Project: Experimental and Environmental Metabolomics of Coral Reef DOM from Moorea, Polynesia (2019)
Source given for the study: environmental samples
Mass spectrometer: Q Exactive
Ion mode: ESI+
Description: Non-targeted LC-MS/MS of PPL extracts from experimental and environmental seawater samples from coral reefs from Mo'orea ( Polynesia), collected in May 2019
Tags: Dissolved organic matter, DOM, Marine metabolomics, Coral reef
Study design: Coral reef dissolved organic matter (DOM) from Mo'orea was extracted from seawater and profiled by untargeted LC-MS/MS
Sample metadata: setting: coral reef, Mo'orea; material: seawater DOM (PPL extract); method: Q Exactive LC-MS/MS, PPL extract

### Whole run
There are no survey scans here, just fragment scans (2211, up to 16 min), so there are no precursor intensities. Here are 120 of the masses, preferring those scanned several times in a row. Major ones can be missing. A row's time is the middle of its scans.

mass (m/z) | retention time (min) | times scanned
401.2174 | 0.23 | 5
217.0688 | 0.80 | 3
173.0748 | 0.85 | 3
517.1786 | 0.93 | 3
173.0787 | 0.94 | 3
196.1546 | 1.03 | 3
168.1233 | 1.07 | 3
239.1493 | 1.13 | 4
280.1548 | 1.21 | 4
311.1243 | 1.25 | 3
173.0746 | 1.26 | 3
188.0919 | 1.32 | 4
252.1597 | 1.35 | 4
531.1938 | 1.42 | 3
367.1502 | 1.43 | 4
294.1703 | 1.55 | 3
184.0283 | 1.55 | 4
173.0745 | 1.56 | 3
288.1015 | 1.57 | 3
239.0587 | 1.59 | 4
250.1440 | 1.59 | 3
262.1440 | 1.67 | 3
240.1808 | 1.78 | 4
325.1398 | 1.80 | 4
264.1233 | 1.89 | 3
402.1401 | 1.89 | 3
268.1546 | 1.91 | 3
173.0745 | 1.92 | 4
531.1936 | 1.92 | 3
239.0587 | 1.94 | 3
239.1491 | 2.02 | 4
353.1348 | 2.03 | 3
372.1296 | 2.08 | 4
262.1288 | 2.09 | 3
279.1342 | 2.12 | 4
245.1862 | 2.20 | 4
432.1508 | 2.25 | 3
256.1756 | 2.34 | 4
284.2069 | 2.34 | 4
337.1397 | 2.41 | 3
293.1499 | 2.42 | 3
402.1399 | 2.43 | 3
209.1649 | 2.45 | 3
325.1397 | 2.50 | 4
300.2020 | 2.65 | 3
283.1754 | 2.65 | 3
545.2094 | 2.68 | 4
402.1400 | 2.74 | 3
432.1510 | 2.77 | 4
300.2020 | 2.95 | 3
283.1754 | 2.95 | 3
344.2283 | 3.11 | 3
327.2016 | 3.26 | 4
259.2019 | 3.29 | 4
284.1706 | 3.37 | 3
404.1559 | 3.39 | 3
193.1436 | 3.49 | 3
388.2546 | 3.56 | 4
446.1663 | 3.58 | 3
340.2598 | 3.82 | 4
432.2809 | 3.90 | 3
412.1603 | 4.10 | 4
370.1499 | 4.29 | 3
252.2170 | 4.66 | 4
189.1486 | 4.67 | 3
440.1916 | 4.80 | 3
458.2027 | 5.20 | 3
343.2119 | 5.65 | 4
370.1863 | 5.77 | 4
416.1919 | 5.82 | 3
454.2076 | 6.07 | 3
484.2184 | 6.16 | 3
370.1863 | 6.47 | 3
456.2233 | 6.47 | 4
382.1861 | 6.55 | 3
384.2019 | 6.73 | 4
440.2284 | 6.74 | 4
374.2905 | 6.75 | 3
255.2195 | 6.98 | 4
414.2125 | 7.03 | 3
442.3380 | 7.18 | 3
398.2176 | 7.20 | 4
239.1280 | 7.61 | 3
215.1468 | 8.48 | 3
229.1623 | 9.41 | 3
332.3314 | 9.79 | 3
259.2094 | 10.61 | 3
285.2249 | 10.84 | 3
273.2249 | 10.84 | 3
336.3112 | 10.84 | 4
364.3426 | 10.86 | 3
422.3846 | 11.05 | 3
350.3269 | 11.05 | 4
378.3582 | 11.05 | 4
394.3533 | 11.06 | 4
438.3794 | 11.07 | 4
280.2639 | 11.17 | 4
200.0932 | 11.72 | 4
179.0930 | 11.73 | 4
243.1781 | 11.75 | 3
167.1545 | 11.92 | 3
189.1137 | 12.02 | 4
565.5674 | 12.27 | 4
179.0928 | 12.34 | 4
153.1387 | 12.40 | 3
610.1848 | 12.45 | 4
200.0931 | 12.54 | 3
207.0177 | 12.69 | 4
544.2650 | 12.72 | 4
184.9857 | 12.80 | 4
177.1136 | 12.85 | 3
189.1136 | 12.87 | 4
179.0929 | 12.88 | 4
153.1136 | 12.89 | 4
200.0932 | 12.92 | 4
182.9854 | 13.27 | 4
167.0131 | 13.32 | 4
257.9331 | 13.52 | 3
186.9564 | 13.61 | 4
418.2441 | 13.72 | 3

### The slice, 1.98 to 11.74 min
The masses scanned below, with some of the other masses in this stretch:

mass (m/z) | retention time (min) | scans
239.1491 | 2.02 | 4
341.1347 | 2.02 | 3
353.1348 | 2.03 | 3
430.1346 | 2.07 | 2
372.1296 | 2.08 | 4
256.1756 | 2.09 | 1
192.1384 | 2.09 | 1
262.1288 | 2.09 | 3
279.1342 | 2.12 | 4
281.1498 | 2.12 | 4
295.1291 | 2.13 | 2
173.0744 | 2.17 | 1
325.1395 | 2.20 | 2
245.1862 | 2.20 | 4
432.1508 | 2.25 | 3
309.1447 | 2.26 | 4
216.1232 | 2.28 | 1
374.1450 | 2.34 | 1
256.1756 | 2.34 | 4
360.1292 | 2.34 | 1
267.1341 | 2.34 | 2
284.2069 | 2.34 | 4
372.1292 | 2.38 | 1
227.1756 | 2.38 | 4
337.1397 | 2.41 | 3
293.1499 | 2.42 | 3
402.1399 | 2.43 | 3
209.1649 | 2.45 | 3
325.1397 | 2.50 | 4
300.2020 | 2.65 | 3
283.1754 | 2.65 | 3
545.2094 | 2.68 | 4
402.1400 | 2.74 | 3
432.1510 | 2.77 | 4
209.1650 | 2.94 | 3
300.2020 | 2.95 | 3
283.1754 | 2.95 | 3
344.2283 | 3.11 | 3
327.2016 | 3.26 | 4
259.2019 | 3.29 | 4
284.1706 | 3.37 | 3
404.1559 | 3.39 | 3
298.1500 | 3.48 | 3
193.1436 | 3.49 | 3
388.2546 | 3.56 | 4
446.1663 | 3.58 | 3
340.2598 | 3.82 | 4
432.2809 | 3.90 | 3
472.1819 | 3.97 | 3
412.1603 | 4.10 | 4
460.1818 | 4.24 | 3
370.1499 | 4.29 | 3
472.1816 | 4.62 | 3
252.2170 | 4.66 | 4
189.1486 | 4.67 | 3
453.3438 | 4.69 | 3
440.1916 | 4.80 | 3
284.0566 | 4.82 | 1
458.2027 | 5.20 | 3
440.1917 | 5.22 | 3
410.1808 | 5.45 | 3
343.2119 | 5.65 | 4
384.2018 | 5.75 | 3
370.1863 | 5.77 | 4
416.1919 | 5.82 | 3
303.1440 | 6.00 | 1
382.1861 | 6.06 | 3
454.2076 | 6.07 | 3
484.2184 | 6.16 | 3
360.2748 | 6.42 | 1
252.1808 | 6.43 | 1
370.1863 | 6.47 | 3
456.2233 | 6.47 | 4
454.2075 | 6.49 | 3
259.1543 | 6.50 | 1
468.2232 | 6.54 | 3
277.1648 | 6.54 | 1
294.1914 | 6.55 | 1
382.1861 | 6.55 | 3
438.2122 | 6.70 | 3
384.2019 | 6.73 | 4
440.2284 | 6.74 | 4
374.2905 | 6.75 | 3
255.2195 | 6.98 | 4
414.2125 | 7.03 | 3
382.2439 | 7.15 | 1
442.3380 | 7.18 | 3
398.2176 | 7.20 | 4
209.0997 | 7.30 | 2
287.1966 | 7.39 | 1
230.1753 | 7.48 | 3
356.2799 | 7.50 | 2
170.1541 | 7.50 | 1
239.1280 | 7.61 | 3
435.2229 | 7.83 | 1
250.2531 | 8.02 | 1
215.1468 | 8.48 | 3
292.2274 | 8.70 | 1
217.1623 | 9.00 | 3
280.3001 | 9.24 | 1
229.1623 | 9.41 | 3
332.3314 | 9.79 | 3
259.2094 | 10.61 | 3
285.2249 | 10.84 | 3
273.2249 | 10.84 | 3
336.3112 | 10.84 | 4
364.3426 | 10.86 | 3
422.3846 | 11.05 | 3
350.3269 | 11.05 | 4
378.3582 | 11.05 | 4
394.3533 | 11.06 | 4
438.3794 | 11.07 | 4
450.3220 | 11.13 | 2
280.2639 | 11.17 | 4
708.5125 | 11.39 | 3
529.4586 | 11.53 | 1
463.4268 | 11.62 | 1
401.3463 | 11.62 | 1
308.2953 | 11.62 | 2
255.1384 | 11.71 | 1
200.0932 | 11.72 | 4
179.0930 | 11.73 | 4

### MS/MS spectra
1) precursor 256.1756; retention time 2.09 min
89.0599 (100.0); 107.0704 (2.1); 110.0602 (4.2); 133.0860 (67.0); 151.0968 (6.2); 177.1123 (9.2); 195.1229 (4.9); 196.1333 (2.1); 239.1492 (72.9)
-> pentaethylene glycol, OCCOCCOCCOCCOCCO; C10H22O6, [M+NH4]+. No standard was run. Class: Organooxygen compounds.
Peak formulas, by exact mass:
- 89.0599 C4H9O2+ (*CCOCCO)
- 133.0860 C6H13O3+ (*CCOCCOCCO)
- 151.0968 C6H15O4+ (*OCCOCCOCCO)
- 177.1123 C8H17O4+ (*CCOCCOCCOCCO)
- 195.1229 C8H19O5+ (*OCCOCCOCCOCCO)
- 239.1492 C10H23O6+ (loss of NH3)
Ranked candidates for C10H22O6 [M+NH4]+:
- pentaethylene glycol, OCCOCCOCCOCCOCCO 91%
- not listed 9%

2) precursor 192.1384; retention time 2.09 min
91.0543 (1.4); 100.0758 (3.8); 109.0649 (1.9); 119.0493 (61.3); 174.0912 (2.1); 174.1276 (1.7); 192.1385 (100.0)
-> Ion formula C12H18NO+; adduct and structure open.
Peak formulas, by exact mass:
- 100.0758 C5H10NO+ (loss of C7H8)
- 119.0493 C8H7O+ (loss of C4H11N)
- 192.1385 C12H18NO+ precursor

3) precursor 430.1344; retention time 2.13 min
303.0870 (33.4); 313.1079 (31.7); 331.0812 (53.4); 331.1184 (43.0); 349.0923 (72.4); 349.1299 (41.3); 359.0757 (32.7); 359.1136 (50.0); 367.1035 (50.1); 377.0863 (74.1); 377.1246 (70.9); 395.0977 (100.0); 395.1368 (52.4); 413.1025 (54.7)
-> C18H24NO11+; most likely C18H20O11 as [M+NH4]+. No structure assigned.
Peak formulas, by exact mass:
- 303.0870 C16H15O6+
- 331.0812 C17H15O7+
- 349.0923 C17H17O8+
- 359.0757 C18H15O8+
- 367.1035 C17H19O9+ (loss of CH5NO2)
- 377.0863 C18H17O9+ (loss of 2 H2O + NH3)
- 395.0977 C18H19O10+ (loss of H2O + NH3)

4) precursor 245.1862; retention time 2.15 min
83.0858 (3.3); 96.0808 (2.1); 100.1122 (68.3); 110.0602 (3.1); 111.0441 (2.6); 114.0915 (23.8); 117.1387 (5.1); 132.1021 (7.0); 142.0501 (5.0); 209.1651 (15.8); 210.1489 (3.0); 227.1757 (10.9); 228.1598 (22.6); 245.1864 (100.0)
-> C12H25N2O3+; most likely C12H24N2O3 as [M+H]+. No structure assigned.
Peak formulas, by exact mass:
- 83.0858 C6H11+
- 100.1122 C6H14N+
- 110.0602 C6H8NO+
- 114.0915 C6H12NO+
- 117.1387 C6H17N2+
- 132.1021 C6H14NO2+
- 209.1651 C12H21N2O+ (loss of 2 H2O)
- 210.1489 C12H20NO2+ (loss of H2O + NH3)
- 227.1757 C12H23N2O2+ (loss of H2O)
- 228.1598 C12H22NO3+ (loss of NH3)
- 245.1864 C12H25N2O3+ precursor
Ranked candidates for C12H24N2O3 [M+H]+:
- 6-(6-aminohexylamino)-6-oxohexanoic acid, NCCCCCCNC(=O)CCCCC(=O)O (in silico) 9%
- N-(6-aminohexanoyl)-6-aminohexanoic acid, NCCCCCC(=O)NCCCCCC(=O)O 4%
- not listed 87%

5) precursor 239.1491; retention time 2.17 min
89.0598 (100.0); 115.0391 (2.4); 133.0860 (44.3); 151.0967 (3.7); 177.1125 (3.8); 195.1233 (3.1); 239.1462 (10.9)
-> Elutes with scan 1, and the two masses fit one molecule, C10H22O6, as [M+NH4]+ there and [M+H]+ here. That would make the ion C10H23O6+.
Peak formulas, by exact mass:
- 89.0598 C4H9O2+
- 133.0860 C6H13O3+

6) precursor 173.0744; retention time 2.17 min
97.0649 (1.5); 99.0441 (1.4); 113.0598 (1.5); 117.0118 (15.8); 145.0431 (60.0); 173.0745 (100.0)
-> C7H13N2OS+; most likely C7H12N2OS as [M+H]+. No structure assigned.
Peak formulas, by exact mass:
- 117.0118 C3H5N2OS+ (loss of C4H8)
- 145.0431 C5H9N2OS+ (loss of C2H4)
- 173.0745 C7H13N2OS+ precursor

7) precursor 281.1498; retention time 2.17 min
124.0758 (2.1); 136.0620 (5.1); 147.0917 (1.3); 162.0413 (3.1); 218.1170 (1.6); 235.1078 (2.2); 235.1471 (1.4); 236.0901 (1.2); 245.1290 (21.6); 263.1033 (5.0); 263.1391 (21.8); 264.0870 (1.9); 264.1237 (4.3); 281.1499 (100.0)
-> Ion formula C14H21N2O4+; adduct and structure open.
Peak formulas, by exact mass:
- 124.0758 C7H10NO+
- 147.0917 C9H11N2+
- 218.1170 C13H16NO2+ (loss of CH5NO2)
- 235.1078 C12H15N2O3+ (loss of C2H6O)
- 245.1290 C14H17N2O2+ (loss of 2 H2O)
- 263.1391 C14H19N2O3+ (loss of H2O)
- 264.1237 C14H18NO4+ (loss of NH3)
- 281.1499 C14H21N2O4+ precursor

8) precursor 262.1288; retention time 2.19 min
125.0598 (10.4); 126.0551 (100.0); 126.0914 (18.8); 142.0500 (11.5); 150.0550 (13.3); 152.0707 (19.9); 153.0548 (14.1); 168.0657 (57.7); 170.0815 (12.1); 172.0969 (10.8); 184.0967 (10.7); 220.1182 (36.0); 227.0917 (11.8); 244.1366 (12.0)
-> Ion formula C11H20NO6+; adduct and structure open.
Peak formulas, by exact mass:
- 125.0598 C7H9O2+
- 126.0551 C6H8NO2+
- 126.0914 C7H12NO+
- 142.0500 C6H8NO3+
- 150.0550 C8H8NO2+
- 152.0707 C8H10NO2+
- 153.0548 C8H9O3+
- 168.0657 C8H10NO3+
- 170.0815 C8H12NO3+ (loss of C3H8O3)
- 172.0969 C8H14NO3+ (loss of C3H6O3)
- 184.0967 C9H14NO3+ (loss of C2H6O3)
- 220.1182 C9H18NO5+ (loss of C2H2O)
- 227.0917 C11H15O5+ (loss of H2O + NH3)

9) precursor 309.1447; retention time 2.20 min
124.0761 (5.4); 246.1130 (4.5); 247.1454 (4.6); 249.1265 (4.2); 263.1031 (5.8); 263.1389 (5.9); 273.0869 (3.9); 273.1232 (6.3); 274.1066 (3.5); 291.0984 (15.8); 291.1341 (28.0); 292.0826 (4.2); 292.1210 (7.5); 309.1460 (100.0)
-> Ion formula C15H21N2O5+; adduct and structure open.
Peak formulas, by exact mass:
- 124.0761 C7H10NO+
- 246.1130 C14H16NO3+ (loss of CH5NO2)
- 247.1454 C14H19N2O2+ (loss of CH2O3)
- 263.1031 C13H15N2O4+ (loss of C2H6O)
- 263.1389 C14H19N2O3+ (loss of CH2O2)
- 273.1232 C15H17N2O3+ (loss of 2 H2O)
- 291.1341 C15H19N2O4+ (loss of H2O)
- 309.1460 C15H21N2O5+ precursor

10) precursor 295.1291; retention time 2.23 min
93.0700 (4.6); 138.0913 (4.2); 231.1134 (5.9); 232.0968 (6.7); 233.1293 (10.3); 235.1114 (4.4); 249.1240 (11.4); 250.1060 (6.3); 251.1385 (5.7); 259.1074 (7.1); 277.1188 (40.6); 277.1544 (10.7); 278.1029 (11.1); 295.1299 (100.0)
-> Ion formula C14H19N2O5+; adduct and structure open.
Peak formulas, by exact mass:
- 93.0700 C7H9+
- 138.0913 C8H12NO+
- 231.1134 C13H15N2O2+ (loss of CH2O2 + H2O)
- 232.0968 C13H14NO3+ (loss of CH5NO2)
- 233.1293 C13H17N2O2+ (loss of CH2O3)
- 249.1240 C13H17N2O3+ (loss of CH2O2)
- 251.1385 C13H19N2O3+ (loss of CO2)
- 259.1074 C14H15N2O3+ (loss of 2 H2O)
- 277.1188 C14H17N2O4+ (loss of H2O)
- 278.1029 C14H16NO5+ (loss of NH3)
- 295.1299 C14H19N2O5+ precursor

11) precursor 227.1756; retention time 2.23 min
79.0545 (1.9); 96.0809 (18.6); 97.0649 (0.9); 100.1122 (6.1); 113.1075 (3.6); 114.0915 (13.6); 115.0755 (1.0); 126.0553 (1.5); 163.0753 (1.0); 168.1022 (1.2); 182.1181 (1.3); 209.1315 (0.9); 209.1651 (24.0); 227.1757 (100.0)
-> Ion formula C12H23N2O2+; adduct and structure open.
Peak formulas, by exact mass:
- 79.0545 C6H7+
- 96.0809 C6H10N+
- 100.1122 C6H14N+
- 113.1075 C6H13N2+
- 114.0915 C6H12NO+
- 115.0755 C6H11O2+
- 126.0553 C6H8NO2+
- 168.1022 C9H14NO2+ (loss of C3H9N)
- 182.1181 C10H16NO2+ (loss of C2H7N)
- 209.1651 C12H21N2O+ (loss of H2O)
- 227.1757 C12H23N2O2+ precursor

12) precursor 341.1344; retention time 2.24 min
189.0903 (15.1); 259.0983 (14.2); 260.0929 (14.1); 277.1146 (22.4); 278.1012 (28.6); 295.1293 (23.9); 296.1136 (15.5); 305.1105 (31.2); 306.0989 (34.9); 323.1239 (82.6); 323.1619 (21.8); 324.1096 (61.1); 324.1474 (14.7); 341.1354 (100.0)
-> Ion formula C15H21N2O7+; adduct and structure open.
Peak formulas, by exact mass:
- 189.0903 C12H13O2+
- 260.0929 C14H14NO4+
- 295.1293 C14H19N2O5+ (loss of CH2O2)
- 296.1136 C14H18NO6+ (loss of CH3NO)
- 323.1239 C15H19N2O6+ (loss of H2O)
- 341.1354 C15H21N2O7+ precursor

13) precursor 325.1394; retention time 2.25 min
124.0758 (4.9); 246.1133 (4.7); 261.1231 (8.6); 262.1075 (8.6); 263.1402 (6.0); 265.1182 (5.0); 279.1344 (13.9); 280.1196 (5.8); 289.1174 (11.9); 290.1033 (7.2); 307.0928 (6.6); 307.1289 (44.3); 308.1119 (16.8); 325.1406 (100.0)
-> Ion formula C15H21N2O6+; adduct and structure open.
Peak formulas, by exact mass:
- 124.0758 C7H10NO+
- 246.1133 C14H16NO3+ (loss of CH5NO3)
- 261.1231 C14H17N2O3+ (loss of CH2O2 + H2O)
- 262.1075 C14H16NO4+ (loss of CH5NO2)
- 263.1402 C14H19N2O3+ (loss of CH2O3)
- 265.1182 C13H17N2O4+ (loss of C2H4O2)
- 279.1344 C14H19N2O4+ (loss of CH2O2)
- 290.1033 C15H16NO5+ (loss of H2O + NH3)
- 307.1289 C15H19N2O5+ (loss of H2O)
- 325.1406 C15H21N2O6+ precursor

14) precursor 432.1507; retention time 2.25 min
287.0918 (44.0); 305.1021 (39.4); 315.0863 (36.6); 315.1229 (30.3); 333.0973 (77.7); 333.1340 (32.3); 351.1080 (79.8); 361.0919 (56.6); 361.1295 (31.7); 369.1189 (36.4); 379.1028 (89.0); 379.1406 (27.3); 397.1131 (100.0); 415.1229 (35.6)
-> C18H26NO11+; most likely C18H22O11 as [M+NH4]+. No structure assigned.
Peak formulas, by exact mass:
- 287.0918 C16H15O5+
- 305.1021 C16H17O6+
- 315.0863 C17H15O6+
- 333.0973 C17H17O7+
- 351.1080 C17H19O8+
- 361.0919 C18H17O8+
- 369.1189 C17H21O9+ (loss of CH5NO2)
- 379.1028 C18H19O9+ (loss of 2 H2O + NH3)
- 397.1131 C18H21O10+ (loss of H2O + NH3)
- 415.1229 C18H23O11+ (loss of NH3)

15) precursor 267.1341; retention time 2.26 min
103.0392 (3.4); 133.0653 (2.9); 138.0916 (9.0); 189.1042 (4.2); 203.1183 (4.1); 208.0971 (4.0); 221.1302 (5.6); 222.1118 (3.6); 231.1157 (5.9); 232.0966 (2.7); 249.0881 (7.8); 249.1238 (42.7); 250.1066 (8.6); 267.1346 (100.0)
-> Ion formula C13H19N2O4+; adduct and structure open.
Peak formulas, by exact mass:
- 103.0392 C4H7O3+
- 133.0653 C9H9O+
- 138.0916 C8H12NO+
- 203.1183 C12H15N2O+ (loss of CH2O2 + H2O)
- 208.0971 C11H14NO3+ (loss of C2H5NO)
- 222.1118 C12H16NO3+ (loss of CH3NO)
- 232.0966 C13H14NO3+ (loss of H2O + NH3)
- 249.1238 C13H17N2O3+ (loss of H2O)
- 267.1346 C13H19N2O4+ precursor

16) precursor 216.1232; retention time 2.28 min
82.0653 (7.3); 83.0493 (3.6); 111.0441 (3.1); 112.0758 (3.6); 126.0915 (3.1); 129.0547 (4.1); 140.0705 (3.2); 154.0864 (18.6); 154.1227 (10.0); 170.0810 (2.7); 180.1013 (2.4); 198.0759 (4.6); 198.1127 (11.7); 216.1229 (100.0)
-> C10H18NO4+; most likely C10H17NO4 as [M+H]+. No structure assigned.
Peak formulas, by exact mass:
- 82.0653 C5H8N+
- 83.0493 C5H7O+
- 111.0441 C6H7O2+
- 112.0758 C6H10NO+
- 126.0915 C7H12NO+ (loss of C3H6O3)
- 129.0547 C6H9O3+ (loss of C4H9NO)
- 140.0705 C7H10NO2+ (loss of C3H8O2)
- 154.0864 C8H12NO2+ (loss of C2H6O2)
- 154.1227 C9H16NO+ (loss of CH2O3)
- 170.0810 C8H12NO3+ (loss of C2H6O)
- 180.1013 C10H14NO2+ (loss of 2 H2O)
- 198.1127 C10H16NO3+ (loss of H2O)
- 216.1229 C10H18NO4+ precursor

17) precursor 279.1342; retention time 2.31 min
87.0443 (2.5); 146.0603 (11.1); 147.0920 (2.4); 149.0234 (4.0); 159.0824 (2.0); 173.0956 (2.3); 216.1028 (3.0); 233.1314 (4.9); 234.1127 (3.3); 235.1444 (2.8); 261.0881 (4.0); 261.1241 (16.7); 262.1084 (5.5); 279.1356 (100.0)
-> Best ion formula, uncertain: C14H19N2O4+.
Peak formulas, by exact mass:
- 87.0443 C4H7O2+
- 146.0603 C9H8NO+
- 147.0920 C9H11N2+
- 149.0234 C8H5O3+
- 173.0956 C12H13O+
- 216.1028 C13H14NO2+ (loss of CH5NO2)
- 234.1127 C13H16NO3+ (loss of CH3NO)
- 235.1444 C13H19N2O2+ (loss of CO2)
- 261.1241 C14H17N2O3+ (loss of H2O)
- 262.1084 C14H16NO4+ (loss of NH3)
- 279.1356 C14H19N2O4+ precursor

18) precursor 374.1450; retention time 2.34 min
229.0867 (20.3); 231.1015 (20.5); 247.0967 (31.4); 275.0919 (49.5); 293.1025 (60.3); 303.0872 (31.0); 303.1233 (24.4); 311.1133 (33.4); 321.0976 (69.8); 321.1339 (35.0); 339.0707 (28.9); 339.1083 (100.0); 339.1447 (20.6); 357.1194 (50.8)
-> C16H24NO9+; most likely C16H20O9 as [M+NH4]+. No structure assigned.
Peak formulas, by exact mass:
- 229.0867 C14H13O3+
- 231.1015 C14H15O3+
- 247.0967 C14H15O4+
- 275.0919 C15H15O5+
- 293.1025 C15H17O6+
- 303.0872 C16H15O6+
- 311.1133 C15H19O7+ (loss of CH5NO2)
- 321.0976 C16H17O7+ (loss of 2 H2O + NH3)
- 339.1083 C16H19O8+ (loss of H2O + NH3)
- 357.1194 C16H21O9+ (loss of NH3)

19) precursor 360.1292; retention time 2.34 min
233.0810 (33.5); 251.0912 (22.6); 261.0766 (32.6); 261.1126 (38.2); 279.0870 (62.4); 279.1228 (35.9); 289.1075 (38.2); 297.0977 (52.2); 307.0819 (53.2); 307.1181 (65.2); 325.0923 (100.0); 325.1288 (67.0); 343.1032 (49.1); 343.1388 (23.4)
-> C15H22NO9+; most likely C15H18O9 as [M+NH4]+. No structure assigned.
Peak formulas, by exact mass:
- 233.0810 C13H13O4+
- 251.0912 C13H15O5+
- 261.0766 C14H13O5+
- 279.0870 C14H15O6+
- 297.0977 C14H17O7+ (loss of CH5NO2)
- 307.0819 C15H15O7+ (loss of 2 H2O + NH3)
- 325.0923 C15H17O8+ (loss of H2O + NH3)
- 343.1032 C15H19O9+ (loss of NH3)

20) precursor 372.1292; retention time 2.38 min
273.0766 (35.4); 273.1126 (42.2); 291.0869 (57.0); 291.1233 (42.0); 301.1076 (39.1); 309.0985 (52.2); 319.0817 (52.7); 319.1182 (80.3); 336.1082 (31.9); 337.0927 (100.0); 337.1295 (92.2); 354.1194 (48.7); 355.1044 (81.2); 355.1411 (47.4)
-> Ion formula C16H22NO9+; adduct and structure open.
Peak formulas, by exact mass:
- 273.0766 C15H13O5+
- 291.0869 C15H15O6+
- 319.0817 C16H15O7+ (loss of 2 H2O + NH3)
- 336.1082 C16H18NO7+ (loss of 2 H2O)
- 337.0927 C16H17O8+ (loss of H2O + NH3)
- 354.1194 C16H20NO8+ (loss of H2O)

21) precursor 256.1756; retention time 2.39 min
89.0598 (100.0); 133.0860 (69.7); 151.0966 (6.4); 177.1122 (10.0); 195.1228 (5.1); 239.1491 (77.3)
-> pentaethylene glycol, OCCOCCOCCOCCOCCO; C10H22O6, [M+NH4]+. No standard was run.
Peak formulas, by exact mass:
- 89.0598 C4H9O2+ (*CCOCCO)
- 133.0860 C6H13O3+ (*CCOCCOCCO)
- 151.0966 C6H15O4+ (*OCCOCCOCCO)
- 177.1122 C8H17O4+ (*CCOCCOCCOCCO)
- 195.1228 C8H19O5+ (*OCCOCCOCCOCCO)
- 239.1491 C10H23O6+ (loss of NH3)
Ranked candidates for C10H22O6 [M+NH4]+:
- pentaethylene glycol, OCCOCCOCCOCCOCCO 91%
- not listed 9%

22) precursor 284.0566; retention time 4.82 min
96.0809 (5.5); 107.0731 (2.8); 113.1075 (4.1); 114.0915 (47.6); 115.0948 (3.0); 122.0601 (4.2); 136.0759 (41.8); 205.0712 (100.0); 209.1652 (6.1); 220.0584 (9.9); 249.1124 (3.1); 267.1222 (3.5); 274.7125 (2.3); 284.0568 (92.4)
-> C10H13F3NO3S+; most likely C10H12F3NO3S as [M+H]+. No structure assigned.
Peak formulas, by exact mass:
- 96.0809 C6H10N+
- 114.0915 C6H12NO+
- 122.0601 C7H8NO+
- 136.0759 C8H10NO+
- 205.0712 C9H10F3NO+•
- 220.0584 C9H9F3NO2+ (loss of CH4OS)
- 284.0568 C10H13F3NO3S+ precursor
Ranked candidates for C10H12F3NO3S [M+H]+:
- Cc1c(OCC(F)(F)F)ccnc1CS(C)(=O)=O 18%
- not listed 82%

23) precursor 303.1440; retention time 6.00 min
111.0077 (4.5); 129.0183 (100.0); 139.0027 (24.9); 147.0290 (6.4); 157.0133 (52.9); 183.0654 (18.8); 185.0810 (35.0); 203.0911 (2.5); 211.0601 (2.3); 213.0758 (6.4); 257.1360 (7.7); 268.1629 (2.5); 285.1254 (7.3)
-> Ion formula C14H23O7+; adduct and structure open.
Peak formulas, by exact mass:
- 111.0077 C5H3O3+
- 129.0183 C5H5O4+
- 147.0290 C5H7O5+
- 157.0133 C6H5O5+
- 183.0654 C9H11O4+
- 185.0810 C9H13O4+
- 213.0758 C10H13O5+ (loss of C4H10O2)

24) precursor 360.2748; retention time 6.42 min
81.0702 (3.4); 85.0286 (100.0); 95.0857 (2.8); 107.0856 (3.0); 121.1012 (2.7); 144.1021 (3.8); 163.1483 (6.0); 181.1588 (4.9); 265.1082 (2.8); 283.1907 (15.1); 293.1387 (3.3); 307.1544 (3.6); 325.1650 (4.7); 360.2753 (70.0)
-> acylcarnitine; CAR 12:0;O; C19H37NO5; [M+H]+.
Peak formulas, by exact mass:
- 85.0286 C4H5O2+
- 163.1483 C12H19+
- 181.1588 C12H21O+
- 283.1907 C16H27O4+
- 360.2753 C19H38NO5+ precursor

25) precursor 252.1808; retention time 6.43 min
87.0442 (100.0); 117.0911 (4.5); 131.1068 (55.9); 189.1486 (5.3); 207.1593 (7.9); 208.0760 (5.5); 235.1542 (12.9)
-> Ion formula C11H26NO5+; adduct and structure open.
Peak formulas, by exact mass:
- 87.0442 C4H7O2+
- 117.0911 C6H13O2+
- 131.1068 C7H15O2+
- 189.1486 C10H21O3+ (loss of CH5NO2)
- 207.1593 C10H23O4+ (loss of CH3NO)
- 235.1542 C11H23O5+ (loss of NH3)

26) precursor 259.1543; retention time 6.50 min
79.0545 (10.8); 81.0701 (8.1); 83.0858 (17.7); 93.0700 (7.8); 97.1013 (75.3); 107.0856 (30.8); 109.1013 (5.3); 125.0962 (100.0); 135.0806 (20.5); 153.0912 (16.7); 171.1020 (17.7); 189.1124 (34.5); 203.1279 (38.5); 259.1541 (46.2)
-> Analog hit: Diethyl 2-methyl-3-oxosuccinate | CCOC(=O)C(=O)C(C)C(=O)OCC | [M+H]+ | delta +56.0626 | +C4H8. Formula C13H22O5, [M+H]+. The scaffold is a hypothesis.
Peak formulas, by exact mass:
- 79.0545 C6H7+
- 81.0701 C6H9+
- 83.0858 C6H11+
- 93.0700 C7H9+
- 97.1013 C7H13+
- 107.0856 C8H11+
- 125.0962 C8H13O+
- 135.0806 C9H11O+
- 153.0912 C9H13O2+
- 203.1279 C10H19O4+ (loss of C3H4O)
- 259.1541 C13H23O5+ precursor

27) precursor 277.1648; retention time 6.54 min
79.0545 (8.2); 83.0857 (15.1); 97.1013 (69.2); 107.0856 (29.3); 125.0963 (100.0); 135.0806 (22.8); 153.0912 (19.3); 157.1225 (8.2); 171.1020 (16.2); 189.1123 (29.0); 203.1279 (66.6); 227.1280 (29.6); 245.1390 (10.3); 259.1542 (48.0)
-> C13H25O6+; most likely C13H24O6 as [M+H]+. No structure assigned.
Peak formulas, by exact mass:
- 79.0545 C6H7+
- 83.0857 C6H11+
- 97.1013 C7H13+
- 107.0856 C8H11+
- 125.0963 C8H13O+
- 135.0806 C9H11O+
- 157.1225 C9H17O2+
- 171.1020 C9H15O3+
- 189.1123 C9H17O4+ (loss of C4H8O2)
- 203.1279 C10H19O4+ (loss of C3H6O2)
- 227.1280 C12H19O4+
- 245.1390 C12H21O5+ (loss of CH4O)
- 259.1542 C13H23O5+ (loss of H2O)
Ranked candidates for C13H24O6 [M+H]+:
- 9-O-(2,3-dihydroxypropyl) 1-O-methyl nonanedioate, COC(=O)CCCCCCCC(=O)OCC(O)CO (in silico) 7%
- not listed 93%

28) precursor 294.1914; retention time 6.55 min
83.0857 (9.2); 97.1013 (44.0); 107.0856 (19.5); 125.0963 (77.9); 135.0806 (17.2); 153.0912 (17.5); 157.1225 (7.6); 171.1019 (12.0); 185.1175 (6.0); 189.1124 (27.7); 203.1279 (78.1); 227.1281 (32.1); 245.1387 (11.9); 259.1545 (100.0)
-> Appears at about the same time as scan 27, and together they fit one molecule, C13H24O6, as [M+H]+ there and [M+NH4]+ here. So this ion is probably C13H28NO6+.
Peak formulas, by exact mass:
- 83.0857 C6H11+
- 97.1013 C7H13+
- 107.0856 C8H11+
- 125.0963 C8H13O+
- 135.0806 C9H11O+
- 153.0912 C9H13O2+
- 157.1225 C9H17O2+
- 185.1175 C10H17O3+
- 189.1124 C9H17O4+
- 203.1279 C10H19O4+ (loss of C3H9NO2)
- 227.1281 C12H19O4+
- 245.1387 C12H21O5+
- 259.1545 C13H23O5+ (loss of H2O + NH3)
Ranked candidates for C13H24O6 [M+NH4]+:
- 9-O-(2,3-dihydroxypropyl) 1-O-methyl nonanedioate, COC(=O)CCCCCCCC(=O)OCC(O)CO (in silico) 9%
- COC(=O)CCCCCCCC(=O)OC(CO)CO (in silico) 3%
- not listed 88%

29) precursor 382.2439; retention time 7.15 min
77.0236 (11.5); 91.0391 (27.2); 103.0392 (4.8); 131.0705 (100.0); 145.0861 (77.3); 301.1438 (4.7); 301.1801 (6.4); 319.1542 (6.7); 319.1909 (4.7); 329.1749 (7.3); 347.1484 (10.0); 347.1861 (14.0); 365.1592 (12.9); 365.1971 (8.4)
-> C17H36NO8+; most likely C17H32O8 as [M+NH4]+. No structure assigned.
Peak formulas, by exact mass:
- 77.0236 C2H5O3+
- 91.0391 C3H7O3+
- 103.0392 C4H7O3+
- 131.0705 C6H11O3+
- 145.0861 C7H13O3+

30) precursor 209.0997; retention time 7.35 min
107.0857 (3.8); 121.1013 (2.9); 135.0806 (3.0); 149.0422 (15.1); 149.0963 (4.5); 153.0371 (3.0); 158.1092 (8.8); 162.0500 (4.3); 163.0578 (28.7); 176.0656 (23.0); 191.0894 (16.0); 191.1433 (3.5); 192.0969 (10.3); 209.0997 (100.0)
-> Ion formula C12H17OS+; adduct and structure open.
Peak formulas, by exact mass:
- 107.0857 C8H11+
- 121.1013 C9H13+ (loss of C3H4OS)
- 135.0806 C9H11O+ (loss of C3H6S)
- 149.0422 C9H9S+ (loss of C3H8O)
- 149.0963 C10H13O+ (loss of C2H4S)
- 153.0371 C8H9OS+ (loss of C4H8)
- 158.1092 C12H14+•
- 162.0500 C10H10S+•
- 163.0578 C10H11S+ (loss of C2H6O)
- 176.0656 C11H12S+•
- 191.0894 C12H15S+ (loss of H2O)
- 192.0969 C12H16S+•
- 209.0997 C12H17OS+ precursor

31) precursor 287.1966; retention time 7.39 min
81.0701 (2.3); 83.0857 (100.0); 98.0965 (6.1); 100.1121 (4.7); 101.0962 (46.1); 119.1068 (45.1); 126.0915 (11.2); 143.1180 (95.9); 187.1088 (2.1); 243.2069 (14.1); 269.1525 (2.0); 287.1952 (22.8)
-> C14H27N2O4+; most likely C14H26N2O4 as [M+H]+. No structure assigned.
Peak formulas, by exact mass:
- 83.0857 C6H11+
- 98.0965 C6H12N+
- 100.1121 C6H14N+
- 101.0962 C6H13O+
- 119.1068 C6H15O2+
- 126.0915 C7H12NO+
- 143.1180 C7H15N2O+
- 243.2069 C13H27N2O2+ (loss of CO2)
- 287.1952 C14H27N2O4+ precursor

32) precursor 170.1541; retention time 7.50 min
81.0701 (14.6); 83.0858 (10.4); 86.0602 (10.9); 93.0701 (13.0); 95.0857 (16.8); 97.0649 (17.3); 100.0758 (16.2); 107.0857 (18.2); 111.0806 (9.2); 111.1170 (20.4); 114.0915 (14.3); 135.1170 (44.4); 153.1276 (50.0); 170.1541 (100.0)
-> Ion formula C10H20NO+; adduct and structure open.
Peak formulas, by exact mass:
- 81.0701 C6H9+ (loss of C4H11NO)
- 83.0858 C6H11+ (loss of C4H9NO)
- 86.0602 C4H8NO+ (loss of C6H12)
- 93.0701 C7H9+
- 95.0857 C7H11+ (loss of C3H9NO)
- 97.0649 C6H9O+ (loss of C4H11N)
- 100.0758 C5H10NO+ (loss of C5H10)
- 107.0857 C8H11+
- 111.0806 C7H11O+ (loss of C3H9N)
- 111.1170 C8H15+ (loss of C2H5NO)
- 114.0915 C6H12NO+ (loss of C4H8)
- 135.1170 C10H15+ (loss of H2O + NH3)
- 153.1276 C10H17O+ (loss of NH3)
- 170.1541 C10H20NO+ precursor

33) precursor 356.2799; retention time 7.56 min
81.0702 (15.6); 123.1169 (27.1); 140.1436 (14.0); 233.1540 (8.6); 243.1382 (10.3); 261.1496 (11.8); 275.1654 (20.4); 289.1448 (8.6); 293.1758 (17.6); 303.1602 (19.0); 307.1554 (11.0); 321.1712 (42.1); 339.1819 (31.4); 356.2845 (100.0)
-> By mass alone: 140.1436 C9H18N+, 123.1169 C9H15+, 81.0702 C6H9+. Formula: undetermined. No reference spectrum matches.

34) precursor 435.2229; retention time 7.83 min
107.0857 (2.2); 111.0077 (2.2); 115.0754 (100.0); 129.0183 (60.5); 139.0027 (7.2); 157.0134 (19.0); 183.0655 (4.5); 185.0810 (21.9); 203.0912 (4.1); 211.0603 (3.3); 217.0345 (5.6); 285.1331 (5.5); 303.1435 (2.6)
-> C20H35O10+; most likely C20H34O10 as [M+H]+. No structure assigned. Class: Carboxylic acids and derivatives.
Peak formulas, by exact mass:
- 115.0754 C6H11O2+
- 129.0183 C5H5O4+
- 157.0134 C6H5O5+
- 183.0655 C9H11O4+
- 185.0810 C9H13O4+
- 203.0912 C9H15O5+
- 217.0345 C8H9O7+
- 285.1331 C14H21O6+

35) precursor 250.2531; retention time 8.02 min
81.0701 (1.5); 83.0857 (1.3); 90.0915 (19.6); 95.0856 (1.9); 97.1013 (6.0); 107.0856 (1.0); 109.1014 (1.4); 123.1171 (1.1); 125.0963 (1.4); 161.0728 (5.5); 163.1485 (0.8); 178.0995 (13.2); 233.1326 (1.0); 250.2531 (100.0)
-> Ion formula C17H32N+; adduct and structure open. May be an in-source fragment.

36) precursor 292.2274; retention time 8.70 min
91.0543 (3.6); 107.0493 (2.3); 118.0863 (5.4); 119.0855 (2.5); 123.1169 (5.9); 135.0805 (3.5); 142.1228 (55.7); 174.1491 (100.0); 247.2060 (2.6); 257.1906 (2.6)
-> Ion formula C18H30NO2+; adduct and structure open.
Peak formulas, by exact mass:
- 118.0863 C5H12NO2+
- 123.1169 C9H15+
- 142.1228 C8H16NO+
- 174.1491 C9H20NO2+

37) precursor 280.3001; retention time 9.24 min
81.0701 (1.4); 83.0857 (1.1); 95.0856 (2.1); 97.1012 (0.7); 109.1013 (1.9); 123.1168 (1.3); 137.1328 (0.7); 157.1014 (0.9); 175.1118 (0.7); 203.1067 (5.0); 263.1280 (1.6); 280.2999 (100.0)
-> Ion formula C19H38N+; adduct and structure open.
Peak formulas, by exact mass:
- 81.0701 C6H9+
- 83.0857 C6H11+
- 95.0856 C7H11+
- 97.1012 C7H13+
- 109.1013 C8H13+
- 123.1168 C9H15+
- 137.1328 C10H17+
- 280.2999 C19H38N+ precursor

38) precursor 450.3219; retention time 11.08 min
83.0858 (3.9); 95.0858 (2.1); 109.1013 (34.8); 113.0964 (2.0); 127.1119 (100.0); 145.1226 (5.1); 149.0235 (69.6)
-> Best ion formula, uncertain: C26H44NO5+.
Peak formulas, by exact mass:
- 109.1013 C8H13+
- 127.1119 C8H15O+
- 145.1226 C8H17O2+
- 149.0235 C8H5O3+

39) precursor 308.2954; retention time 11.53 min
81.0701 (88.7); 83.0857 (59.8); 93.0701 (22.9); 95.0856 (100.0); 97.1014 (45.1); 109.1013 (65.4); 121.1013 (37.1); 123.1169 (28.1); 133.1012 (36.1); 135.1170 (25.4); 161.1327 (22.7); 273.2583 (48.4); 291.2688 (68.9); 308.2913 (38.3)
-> Ion formula C20H38NO+; adduct and structure open.
Peak formulas, by exact mass:
- 81.0701 C6H9+
- 83.0857 C6H11+
- 93.0701 C7H9+
- 95.0856 C7H11+
- 97.1014 C7H13+
- 109.1013 C8H13+
- 121.1013 C9H13+
- 123.1169 C9H15+
- 133.1012 C10H13+
- 135.1170 C10H15+
- 161.1327 C12H17+
- 273.2583 C20H33+ (loss of H2O + NH3)
- 291.2688 C20H35O+ (loss of NH3)

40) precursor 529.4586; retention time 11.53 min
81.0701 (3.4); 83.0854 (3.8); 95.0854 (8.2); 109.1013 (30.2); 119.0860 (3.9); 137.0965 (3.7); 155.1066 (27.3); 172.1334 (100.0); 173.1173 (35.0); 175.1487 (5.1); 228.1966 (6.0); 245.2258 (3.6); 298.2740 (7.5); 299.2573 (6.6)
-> Best ion formula, uncertain: C30H61N2O5+. This ion alone may not settle the call.
Peak formulas, by exact mass:
- 95.0854 C7H11+
- 109.1013 C8H13+
- 155.1066 C9H15O2+
- 172.1334 C9H18NO2+
- 173.1173 C9H17O3+
- 175.1487 C13H19+
- 228.1966 C13H26NO2+
- 298.2740 C18H36NO2+

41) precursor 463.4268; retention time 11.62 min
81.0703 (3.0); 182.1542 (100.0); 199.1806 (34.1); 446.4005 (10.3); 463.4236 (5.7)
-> Ion formula C29H55N2O2+; adduct and structure open.
Peak formulas, by exact mass:
- 182.1542 C11H20NO+
- 199.1806 C11H23N2O+
- 446.4005 C29H52NO2+ (loss of NH3)
- 463.4236 C29H55N2O2+ precursor

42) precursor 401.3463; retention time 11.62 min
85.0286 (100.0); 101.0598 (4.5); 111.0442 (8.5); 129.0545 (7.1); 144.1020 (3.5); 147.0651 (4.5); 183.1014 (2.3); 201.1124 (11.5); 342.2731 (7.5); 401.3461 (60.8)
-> By mass alone: 129.0545 C6H9O3+, 111.0442 C6H7O2+, 85.0286 C4H5O2+. Formula: undetermined. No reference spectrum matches.

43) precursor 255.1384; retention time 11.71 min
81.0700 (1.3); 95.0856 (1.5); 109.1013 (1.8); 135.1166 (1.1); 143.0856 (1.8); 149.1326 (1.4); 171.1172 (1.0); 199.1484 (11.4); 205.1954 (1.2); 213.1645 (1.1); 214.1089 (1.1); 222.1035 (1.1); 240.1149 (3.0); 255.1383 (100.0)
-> Ion formula C17H19O2+; adduct and structure open.
Peak formulas, by exact mass:
- 81.0700 C6H9+
- 95.0856 C7H11+
- 109.1013 C8H13+
- 135.1166 C10H15+
- 143.0856 C11H11+
- 171.1172 C13H15+ (loss of C4H4O2)
- 199.1484 C15H19+ (loss of C2O2)
- 240.1149 C16H16O2+•
- 255.1383 C17H19O2+ precursor

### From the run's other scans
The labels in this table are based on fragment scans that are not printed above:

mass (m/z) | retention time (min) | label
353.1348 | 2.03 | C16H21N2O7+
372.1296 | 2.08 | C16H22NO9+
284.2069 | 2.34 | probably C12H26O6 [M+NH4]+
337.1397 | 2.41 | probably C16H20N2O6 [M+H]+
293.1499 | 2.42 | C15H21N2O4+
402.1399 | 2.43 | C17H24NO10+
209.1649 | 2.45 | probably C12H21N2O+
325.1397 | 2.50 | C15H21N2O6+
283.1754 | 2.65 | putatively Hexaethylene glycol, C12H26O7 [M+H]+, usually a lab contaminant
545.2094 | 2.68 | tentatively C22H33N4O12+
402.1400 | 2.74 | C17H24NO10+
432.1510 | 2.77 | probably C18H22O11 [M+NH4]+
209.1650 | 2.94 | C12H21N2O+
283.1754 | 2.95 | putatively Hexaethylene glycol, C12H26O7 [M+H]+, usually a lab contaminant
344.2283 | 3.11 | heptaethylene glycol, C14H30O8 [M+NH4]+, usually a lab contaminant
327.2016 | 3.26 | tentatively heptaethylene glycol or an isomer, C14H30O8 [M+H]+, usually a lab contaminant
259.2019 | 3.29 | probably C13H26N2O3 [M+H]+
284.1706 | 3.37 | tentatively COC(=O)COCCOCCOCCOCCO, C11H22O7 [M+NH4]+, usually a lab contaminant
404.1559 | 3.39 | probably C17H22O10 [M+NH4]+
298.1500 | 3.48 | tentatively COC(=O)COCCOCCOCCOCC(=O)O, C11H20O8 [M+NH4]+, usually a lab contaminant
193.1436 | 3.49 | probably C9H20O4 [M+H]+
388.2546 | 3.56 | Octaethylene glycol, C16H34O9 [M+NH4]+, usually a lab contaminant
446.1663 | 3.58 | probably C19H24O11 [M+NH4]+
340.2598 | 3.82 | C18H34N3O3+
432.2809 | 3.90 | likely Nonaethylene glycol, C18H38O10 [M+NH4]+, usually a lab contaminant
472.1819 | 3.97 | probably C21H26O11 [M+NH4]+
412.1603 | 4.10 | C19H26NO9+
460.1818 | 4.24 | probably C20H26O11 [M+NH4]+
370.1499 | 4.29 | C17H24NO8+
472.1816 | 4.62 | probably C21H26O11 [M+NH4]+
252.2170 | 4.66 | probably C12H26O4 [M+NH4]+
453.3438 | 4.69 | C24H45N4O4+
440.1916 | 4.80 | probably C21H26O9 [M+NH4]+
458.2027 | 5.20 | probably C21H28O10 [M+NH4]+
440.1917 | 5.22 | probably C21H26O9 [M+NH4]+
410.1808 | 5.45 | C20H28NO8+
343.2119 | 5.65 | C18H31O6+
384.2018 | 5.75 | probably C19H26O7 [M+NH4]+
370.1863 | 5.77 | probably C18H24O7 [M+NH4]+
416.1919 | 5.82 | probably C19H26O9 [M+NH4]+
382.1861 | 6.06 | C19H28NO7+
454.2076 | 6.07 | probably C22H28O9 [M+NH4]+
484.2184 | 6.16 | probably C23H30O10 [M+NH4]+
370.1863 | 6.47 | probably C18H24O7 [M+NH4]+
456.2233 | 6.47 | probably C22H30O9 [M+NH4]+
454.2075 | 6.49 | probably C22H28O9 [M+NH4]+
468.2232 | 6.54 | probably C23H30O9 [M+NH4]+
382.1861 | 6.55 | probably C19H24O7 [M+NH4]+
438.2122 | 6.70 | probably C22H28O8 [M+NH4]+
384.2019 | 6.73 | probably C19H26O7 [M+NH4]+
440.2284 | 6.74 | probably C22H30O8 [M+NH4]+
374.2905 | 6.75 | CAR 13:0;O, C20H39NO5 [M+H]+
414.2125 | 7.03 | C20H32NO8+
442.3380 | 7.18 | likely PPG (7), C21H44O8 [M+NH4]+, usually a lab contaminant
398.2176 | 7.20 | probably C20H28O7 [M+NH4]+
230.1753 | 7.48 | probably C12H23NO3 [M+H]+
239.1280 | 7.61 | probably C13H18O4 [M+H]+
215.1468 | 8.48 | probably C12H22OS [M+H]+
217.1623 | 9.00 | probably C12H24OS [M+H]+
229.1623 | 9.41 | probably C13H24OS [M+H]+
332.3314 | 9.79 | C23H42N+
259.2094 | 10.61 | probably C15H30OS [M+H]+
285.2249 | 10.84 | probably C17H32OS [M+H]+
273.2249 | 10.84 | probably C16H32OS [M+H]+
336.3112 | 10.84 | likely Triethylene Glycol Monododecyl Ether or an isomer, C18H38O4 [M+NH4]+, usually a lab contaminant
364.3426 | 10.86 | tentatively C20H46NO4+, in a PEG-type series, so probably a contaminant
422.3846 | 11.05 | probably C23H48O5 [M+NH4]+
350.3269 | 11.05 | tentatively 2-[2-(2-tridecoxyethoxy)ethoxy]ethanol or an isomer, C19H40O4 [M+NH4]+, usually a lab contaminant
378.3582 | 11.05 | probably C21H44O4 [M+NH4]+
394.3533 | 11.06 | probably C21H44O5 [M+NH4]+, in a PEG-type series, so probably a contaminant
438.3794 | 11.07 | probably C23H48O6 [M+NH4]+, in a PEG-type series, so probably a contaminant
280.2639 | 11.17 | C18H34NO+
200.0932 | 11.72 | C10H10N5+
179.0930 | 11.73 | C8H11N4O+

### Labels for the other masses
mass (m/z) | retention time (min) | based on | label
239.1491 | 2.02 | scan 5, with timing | probably [M+H]+ of the molecule that gives 256.1756 (pentaethylene glycol), usually a lab contaminant
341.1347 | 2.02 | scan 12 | C15H21N2O7+
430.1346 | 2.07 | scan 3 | probably C18H20O11 [M+NH4]+
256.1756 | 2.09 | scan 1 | pentaethylene glycol, C10H22O6 [M+NH4]+, usually a lab contaminant
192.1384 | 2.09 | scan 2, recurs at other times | C12H18NO+ (perhaps background, or a peak's tail)
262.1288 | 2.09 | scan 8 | C11H20NO6+
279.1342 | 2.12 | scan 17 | tentatively C14H19N2O4+
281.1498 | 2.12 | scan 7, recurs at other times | C14H21N2O4+ (perhaps background, or a peak's tail)
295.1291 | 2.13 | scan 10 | C14H19N2O5+
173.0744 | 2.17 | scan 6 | probably C7H12N2OS [M+H]+
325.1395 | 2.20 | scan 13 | C15H21N2O6+
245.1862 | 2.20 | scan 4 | probably C12H24N2O3 [M+H]+
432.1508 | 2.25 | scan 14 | probably C18H22O11 [M+NH4]+
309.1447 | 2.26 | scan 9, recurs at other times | C15H21N2O5+ (perhaps background, or a peak's tail)
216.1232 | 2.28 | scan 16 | probably C10H17NO4 [M+H]+
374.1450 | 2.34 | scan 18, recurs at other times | probably C16H20O9 [M+NH4]+ (perhaps background, or a peak's tail)
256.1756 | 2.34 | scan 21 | pentaethylene glycol, C10H22O6 [M+NH4]+, usually a lab contaminant
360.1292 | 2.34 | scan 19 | probably C15H18O9 [M+NH4]+
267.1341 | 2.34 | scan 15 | C13H19N2O4+
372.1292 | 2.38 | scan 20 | C16H22NO9+
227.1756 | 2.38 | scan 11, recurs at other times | C12H23N2O2+ (perhaps background, or a peak's tail)
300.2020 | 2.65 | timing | probably [M+NH4]+ of the molecule that gives 283.1754 (putatively Hexaethylene glycol), usually a lab contaminant
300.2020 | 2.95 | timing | probably [M+NH4]+ of the molecule that gives 283.1754 (putatively Hexaethylene glycol), usually a lab contaminant
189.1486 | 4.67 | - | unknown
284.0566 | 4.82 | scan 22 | probably C10H12F3NO3S [M+H]+
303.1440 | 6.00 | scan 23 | C14H23O7+
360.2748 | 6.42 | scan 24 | CAR 12:0;O, C19H37NO5 [M+H]+
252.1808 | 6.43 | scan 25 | C11H26NO5+
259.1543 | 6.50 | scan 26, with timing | probably [M+H-H2O]+ of the molecule that gives 277.1648 (C13H24O6)
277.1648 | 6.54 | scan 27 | probably C13H24O6 [M+H]+
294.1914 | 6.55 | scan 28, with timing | probably [M+NH4]+ of the molecule that gives 277.1648 (C13H24O6)
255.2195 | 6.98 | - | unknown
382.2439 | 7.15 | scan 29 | probably C17H32O8 [M+NH4]+
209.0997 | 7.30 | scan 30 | C12H17OS+
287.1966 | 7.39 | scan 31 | probably C14H26N2O4 [M+H]+
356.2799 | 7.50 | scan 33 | unknown
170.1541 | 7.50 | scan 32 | C10H20NO+
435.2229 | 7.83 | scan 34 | probably C20H34O10 [M+H]+
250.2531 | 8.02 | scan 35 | probably C17H32N+
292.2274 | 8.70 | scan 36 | C18H30NO2+
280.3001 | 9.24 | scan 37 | C19H38N+
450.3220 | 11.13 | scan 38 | tentatively C26H44NO5+
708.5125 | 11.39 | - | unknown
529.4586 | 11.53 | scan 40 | tentatively C30H61N2O5+
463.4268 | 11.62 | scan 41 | C29H55N2O2+
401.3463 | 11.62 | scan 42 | unknown
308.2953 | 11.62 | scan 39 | C20H38NO+
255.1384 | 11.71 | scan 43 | C17H19O2+

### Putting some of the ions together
- At 2.09 min, 2 masses probably come from one molecule, pentaethylene glycol (C10H22O6), usually a lab contaminant: 256.1756 [M+NH4]+ and 239.1491 [M+H]+.
- At 2.65 min, 2 masses probably come from one molecule, putatively Hexaethylene glycol (C12H26O7), usually a lab contaminant: 283.1754 [M+H]+ and 300.2020 [M+NH4]+.
- At 2.95 min, 2 masses probably come from one molecule, putatively Hexaethylene glycol (C12H26O7), usually a lab contaminant: 283.1754 [M+H]+ and 300.2020 [M+NH4]+.
- At 6.54 min, 3 masses probably come from one molecule, C13H24O6: 277.1648 [M+H]+, 294.1914 [M+NH4]+ and 259.1543 [M+H-H2O]+.